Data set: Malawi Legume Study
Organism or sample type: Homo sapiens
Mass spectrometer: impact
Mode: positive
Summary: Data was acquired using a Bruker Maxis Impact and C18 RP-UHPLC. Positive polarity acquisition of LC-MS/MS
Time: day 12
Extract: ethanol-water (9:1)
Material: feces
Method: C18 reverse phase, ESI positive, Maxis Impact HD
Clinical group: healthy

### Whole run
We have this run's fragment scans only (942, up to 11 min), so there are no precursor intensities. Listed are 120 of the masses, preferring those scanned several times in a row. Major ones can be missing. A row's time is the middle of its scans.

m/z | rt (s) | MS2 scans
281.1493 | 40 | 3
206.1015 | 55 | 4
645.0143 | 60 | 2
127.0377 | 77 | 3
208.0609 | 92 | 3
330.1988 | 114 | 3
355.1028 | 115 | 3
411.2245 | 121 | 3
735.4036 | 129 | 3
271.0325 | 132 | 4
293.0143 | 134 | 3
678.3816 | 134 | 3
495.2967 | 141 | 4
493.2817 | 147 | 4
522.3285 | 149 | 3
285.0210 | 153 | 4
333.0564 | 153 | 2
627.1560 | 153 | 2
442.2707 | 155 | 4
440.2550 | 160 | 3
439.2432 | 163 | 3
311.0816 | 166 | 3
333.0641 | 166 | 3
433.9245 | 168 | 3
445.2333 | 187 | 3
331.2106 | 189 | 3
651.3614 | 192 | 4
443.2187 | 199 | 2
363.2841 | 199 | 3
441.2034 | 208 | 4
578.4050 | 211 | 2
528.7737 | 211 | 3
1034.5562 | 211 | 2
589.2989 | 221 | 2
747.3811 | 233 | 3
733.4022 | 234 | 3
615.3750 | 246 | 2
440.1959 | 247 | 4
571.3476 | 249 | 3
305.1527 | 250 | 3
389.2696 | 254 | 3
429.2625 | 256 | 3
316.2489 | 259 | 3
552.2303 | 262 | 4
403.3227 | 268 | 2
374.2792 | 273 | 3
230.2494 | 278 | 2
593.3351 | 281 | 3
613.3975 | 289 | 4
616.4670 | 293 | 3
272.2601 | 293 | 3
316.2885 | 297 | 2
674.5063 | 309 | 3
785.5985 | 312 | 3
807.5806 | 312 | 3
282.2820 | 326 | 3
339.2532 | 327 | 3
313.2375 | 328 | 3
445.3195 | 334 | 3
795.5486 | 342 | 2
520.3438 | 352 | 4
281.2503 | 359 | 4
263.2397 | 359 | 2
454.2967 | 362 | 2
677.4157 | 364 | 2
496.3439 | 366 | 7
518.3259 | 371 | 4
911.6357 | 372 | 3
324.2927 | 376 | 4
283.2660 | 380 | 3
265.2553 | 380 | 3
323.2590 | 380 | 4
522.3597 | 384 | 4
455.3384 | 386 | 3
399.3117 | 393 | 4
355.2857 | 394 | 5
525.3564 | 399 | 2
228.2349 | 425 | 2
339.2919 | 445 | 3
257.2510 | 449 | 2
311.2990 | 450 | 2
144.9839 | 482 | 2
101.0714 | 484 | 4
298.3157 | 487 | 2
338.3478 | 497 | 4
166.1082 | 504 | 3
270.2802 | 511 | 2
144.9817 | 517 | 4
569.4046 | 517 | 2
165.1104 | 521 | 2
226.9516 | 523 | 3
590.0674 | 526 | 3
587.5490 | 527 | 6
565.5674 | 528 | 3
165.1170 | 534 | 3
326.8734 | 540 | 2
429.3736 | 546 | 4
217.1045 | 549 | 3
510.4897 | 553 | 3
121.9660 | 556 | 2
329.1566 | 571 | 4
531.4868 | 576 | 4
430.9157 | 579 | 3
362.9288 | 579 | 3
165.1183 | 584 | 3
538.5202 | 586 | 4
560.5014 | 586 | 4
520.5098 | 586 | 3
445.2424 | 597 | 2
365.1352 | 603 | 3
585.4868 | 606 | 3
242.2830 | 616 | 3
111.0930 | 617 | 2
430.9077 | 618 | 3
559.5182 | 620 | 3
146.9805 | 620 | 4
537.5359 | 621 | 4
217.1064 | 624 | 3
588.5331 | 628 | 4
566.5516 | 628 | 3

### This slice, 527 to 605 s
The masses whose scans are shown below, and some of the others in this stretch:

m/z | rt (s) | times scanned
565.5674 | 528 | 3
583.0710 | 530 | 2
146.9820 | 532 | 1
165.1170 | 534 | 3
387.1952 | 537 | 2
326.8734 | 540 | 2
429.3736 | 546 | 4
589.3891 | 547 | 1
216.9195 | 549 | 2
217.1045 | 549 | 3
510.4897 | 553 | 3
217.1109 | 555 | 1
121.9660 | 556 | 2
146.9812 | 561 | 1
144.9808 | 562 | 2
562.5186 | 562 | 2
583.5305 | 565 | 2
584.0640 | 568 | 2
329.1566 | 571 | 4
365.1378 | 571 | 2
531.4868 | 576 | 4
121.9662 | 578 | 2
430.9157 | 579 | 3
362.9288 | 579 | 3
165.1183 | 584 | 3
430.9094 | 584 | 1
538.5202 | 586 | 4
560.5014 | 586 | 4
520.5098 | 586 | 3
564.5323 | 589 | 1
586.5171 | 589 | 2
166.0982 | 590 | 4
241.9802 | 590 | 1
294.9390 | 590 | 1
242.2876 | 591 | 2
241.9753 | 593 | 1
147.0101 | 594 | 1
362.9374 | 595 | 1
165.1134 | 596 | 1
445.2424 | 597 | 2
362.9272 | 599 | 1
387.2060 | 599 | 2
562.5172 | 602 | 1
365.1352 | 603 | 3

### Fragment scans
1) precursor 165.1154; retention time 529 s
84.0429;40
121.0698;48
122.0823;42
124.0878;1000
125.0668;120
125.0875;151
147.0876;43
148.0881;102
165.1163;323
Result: Composition C8H13N4+; not identified further. (p = 1.00).
Peaks: 124.0878 = C6H10N3+; 148.0881 = C8H10N3+

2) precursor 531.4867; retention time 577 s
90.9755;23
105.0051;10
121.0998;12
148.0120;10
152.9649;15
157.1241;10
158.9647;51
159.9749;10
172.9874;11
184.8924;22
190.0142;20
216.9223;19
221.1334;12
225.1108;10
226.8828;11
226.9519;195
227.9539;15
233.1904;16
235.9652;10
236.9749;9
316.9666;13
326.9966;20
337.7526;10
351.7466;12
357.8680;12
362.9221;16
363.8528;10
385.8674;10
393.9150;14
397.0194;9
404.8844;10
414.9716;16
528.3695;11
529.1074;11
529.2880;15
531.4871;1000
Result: Composition C32H64N2NaO2+; not identified further. Another ion of the same compound would help confirm this.

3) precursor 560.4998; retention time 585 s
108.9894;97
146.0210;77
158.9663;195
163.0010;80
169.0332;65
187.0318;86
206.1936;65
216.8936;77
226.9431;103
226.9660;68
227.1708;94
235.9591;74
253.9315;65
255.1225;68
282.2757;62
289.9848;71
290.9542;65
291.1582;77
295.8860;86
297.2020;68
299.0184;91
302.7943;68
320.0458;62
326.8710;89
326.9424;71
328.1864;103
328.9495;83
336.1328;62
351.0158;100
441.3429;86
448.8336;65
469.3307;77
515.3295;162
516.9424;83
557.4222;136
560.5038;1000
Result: Ion formula probably C36H66NO3+. A better scan would help confirm this.

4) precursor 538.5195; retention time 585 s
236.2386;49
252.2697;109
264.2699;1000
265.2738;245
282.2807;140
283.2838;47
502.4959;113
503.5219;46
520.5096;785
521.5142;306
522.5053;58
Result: Tentatively the lipid Cer 34:1;O2 (C34H67NO3, [M+H]+). (p = 0.59).
Peaks: 236.2386 = C16H30N+; 252.2697 = C17H34N+; 264.2699 = C18H34N+; 282.2807 = C18H36NO+; 502.4959 = C34H64NO+; 520.5096 = C34H66NO2+

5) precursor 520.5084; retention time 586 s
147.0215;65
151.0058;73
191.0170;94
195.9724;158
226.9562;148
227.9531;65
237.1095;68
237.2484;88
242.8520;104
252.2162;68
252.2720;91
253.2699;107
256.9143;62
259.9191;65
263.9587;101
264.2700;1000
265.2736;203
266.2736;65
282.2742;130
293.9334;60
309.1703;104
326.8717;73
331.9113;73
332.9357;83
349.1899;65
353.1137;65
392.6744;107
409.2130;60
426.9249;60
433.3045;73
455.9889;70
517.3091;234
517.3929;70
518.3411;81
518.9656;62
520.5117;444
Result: Appears at about the same time as scan 4, and together they fit one molecule, C34H67NO3, as [M+H]+ there and [M+H-H2O]+ here. Likely the lipid Cer 34:1;O2 (C34H67NO3, [M+H-H2O]+).

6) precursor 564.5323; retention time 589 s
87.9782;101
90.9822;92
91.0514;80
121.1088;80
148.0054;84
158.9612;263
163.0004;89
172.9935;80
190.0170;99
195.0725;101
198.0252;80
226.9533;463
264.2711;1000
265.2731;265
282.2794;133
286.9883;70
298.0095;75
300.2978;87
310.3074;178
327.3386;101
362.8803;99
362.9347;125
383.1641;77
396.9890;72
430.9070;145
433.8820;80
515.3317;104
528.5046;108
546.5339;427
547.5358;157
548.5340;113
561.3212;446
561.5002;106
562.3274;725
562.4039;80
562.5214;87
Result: Likely the lipid Cer 36:2;O2 (C36H69NO3, [M+H]+). Some main peaks are unassigned, so the spectrum may be mixed.

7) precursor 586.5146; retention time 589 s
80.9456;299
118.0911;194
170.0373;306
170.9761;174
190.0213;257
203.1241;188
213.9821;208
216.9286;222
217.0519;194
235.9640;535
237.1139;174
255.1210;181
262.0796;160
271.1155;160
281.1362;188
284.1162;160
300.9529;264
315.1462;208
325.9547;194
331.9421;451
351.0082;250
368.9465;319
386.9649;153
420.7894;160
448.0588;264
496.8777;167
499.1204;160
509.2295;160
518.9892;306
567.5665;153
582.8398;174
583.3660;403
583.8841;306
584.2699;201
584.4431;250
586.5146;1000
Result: Appears at about the same time as scan 6, and the two masses fit one molecule, C36H69NO3, as [M+H]+ there and [M+Na]+ here. So this ion is probably C36H69NNaO3+.

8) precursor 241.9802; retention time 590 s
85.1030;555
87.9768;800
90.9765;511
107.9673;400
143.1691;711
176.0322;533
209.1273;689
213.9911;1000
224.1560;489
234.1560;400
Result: Ion formula probably C10H6Cl2NO2+. A better scan would help confirm this.

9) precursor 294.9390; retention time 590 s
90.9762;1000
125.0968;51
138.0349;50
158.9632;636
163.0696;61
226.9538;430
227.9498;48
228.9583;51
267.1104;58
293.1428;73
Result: Likely salt cluster ion. (p = 0.97)

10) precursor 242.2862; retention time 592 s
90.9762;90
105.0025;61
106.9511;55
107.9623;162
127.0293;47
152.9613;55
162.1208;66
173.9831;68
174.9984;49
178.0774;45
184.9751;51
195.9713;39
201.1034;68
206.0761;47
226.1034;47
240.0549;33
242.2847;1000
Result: Composition C16H36N+; not identified further. A better scan would help confirm this.

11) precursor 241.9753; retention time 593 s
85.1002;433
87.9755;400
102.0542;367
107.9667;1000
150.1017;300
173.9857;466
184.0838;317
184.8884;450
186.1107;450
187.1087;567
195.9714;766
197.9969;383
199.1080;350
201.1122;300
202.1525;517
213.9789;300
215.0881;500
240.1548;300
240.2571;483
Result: Ion formula probably C10H6Cl2NO2+. A better scan would help confirm this.

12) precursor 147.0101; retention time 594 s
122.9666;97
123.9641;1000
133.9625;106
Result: Likely inorganic or metal-containing ion. (p = 0.80)

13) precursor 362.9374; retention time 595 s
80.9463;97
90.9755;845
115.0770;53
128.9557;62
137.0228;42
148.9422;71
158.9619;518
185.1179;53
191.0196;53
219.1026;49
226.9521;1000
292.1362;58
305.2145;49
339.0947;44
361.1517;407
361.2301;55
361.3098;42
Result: Likely inorganic or metal-containing ion. (p = 0.80)

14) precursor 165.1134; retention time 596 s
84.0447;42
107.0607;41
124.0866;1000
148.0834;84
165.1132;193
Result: Composition C8H13N4+; not identified further. (p = 1.00).
Peaks: 107.0607 = C6H7N2+; 124.0866 = C6H10N3+; 165.1132 = C8H13N4+ precursor

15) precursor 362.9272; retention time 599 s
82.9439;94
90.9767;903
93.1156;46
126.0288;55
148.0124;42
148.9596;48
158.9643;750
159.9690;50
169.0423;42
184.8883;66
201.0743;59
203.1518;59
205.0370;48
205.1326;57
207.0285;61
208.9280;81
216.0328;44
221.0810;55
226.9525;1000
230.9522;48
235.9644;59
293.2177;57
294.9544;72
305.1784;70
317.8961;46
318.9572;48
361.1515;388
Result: Likely salt cluster ion. (p = 0.80)

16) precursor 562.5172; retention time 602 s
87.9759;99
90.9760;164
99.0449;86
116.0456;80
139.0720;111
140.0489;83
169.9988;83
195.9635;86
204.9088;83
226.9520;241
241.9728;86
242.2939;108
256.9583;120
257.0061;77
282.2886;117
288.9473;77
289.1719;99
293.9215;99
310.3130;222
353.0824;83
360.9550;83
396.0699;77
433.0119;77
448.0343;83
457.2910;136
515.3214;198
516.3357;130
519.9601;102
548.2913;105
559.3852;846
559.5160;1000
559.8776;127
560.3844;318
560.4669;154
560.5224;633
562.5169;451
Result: Ion formula probably C36H68NO3+. A better scan would help confirm this. Some main peaks are unassigned, so the spectrum may be mixed.

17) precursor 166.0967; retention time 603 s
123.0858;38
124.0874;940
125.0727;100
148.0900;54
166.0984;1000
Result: Likely formula C8H11N3O ([M+H]+, ion C8H12N3O+). (p = 0.88).
Chance of each structure for C8H11N3O [M+H]+: 0.08 CC(=O)Nc1ccc(C)c(N)n1 (in silico); 0.04 CC(=O)Nc1cc(C)cc(N)n1 (in silico); 0.03 CC(=O)Nc1nc(N)ccc1C (in silico); 0.85 something else
Peaks: 124.0874 = C6H10N3+; 125.0727 = C6H9N2O+; 166.0984 = C8H12N3O+ precursor

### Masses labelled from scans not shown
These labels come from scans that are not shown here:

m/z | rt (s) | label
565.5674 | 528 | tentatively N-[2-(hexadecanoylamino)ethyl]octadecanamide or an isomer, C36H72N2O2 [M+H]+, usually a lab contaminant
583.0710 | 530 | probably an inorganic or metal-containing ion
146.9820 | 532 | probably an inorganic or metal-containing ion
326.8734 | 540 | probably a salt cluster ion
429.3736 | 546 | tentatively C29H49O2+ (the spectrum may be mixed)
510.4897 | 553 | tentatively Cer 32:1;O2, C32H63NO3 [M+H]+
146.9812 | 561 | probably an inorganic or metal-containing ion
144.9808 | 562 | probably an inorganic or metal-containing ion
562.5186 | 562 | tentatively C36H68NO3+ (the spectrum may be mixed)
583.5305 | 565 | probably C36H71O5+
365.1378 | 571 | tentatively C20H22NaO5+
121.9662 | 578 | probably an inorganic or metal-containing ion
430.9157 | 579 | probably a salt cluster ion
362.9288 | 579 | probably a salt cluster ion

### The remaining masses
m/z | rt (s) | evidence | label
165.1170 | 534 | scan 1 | C8H13N4+
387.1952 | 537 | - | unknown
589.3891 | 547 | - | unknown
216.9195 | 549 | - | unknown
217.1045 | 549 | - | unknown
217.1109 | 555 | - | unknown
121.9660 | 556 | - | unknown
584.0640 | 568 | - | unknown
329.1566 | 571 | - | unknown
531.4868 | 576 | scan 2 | probably C32H64N2NaO2+
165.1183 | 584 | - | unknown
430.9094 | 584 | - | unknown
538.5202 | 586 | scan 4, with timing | probably [M+H]+ of the molecule that gives 520.5098 (likely Cer 34:1;O2)
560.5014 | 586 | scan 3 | tentatively C36H66NO3+
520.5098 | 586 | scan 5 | likely Cer 34:1;O2, C34H67NO3 [M+H-H2O]+
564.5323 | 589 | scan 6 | likely Cer 36:2;O2, C36H69NO3 [M+H]+ (the spectrum may be mixed)
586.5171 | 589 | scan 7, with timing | probably [M+Na]+ of the molecule that gives 564.5323 (likely Cer 36:2;O2)
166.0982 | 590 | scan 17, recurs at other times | probably C8H11N3O [M+H]+ (perhaps background, or a peak's tail)
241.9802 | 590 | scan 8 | tentatively C10H6Cl2NO2+
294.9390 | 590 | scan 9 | probably a salt cluster ion
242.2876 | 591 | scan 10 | probably C16H36N+
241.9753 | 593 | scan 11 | tentatively C10H6Cl2NO2+
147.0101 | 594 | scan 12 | probably an inorganic or metal-containing ion
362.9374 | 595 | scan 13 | probably an inorganic or metal-containing ion
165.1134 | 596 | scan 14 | C8H13N4+
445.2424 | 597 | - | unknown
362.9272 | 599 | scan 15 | probably a salt cluster ion
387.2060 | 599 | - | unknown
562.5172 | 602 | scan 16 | tentatively C36H68NO3+ (the spectrum may be mixed)
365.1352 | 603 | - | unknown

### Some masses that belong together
- At 586 s, 2 masses probably come from one molecule, likely Cer 34:1;O2 (C34H67NO3): 520.5098 [M+H-H2O]+ and 538.5202 [M+H]+.
- At 589 s, 2 masses probably come from one molecule, likely Cer 36:2;O2 (C36H69NO3): 564.5323 [M+H]+ and 586.5171 [M+Na]+.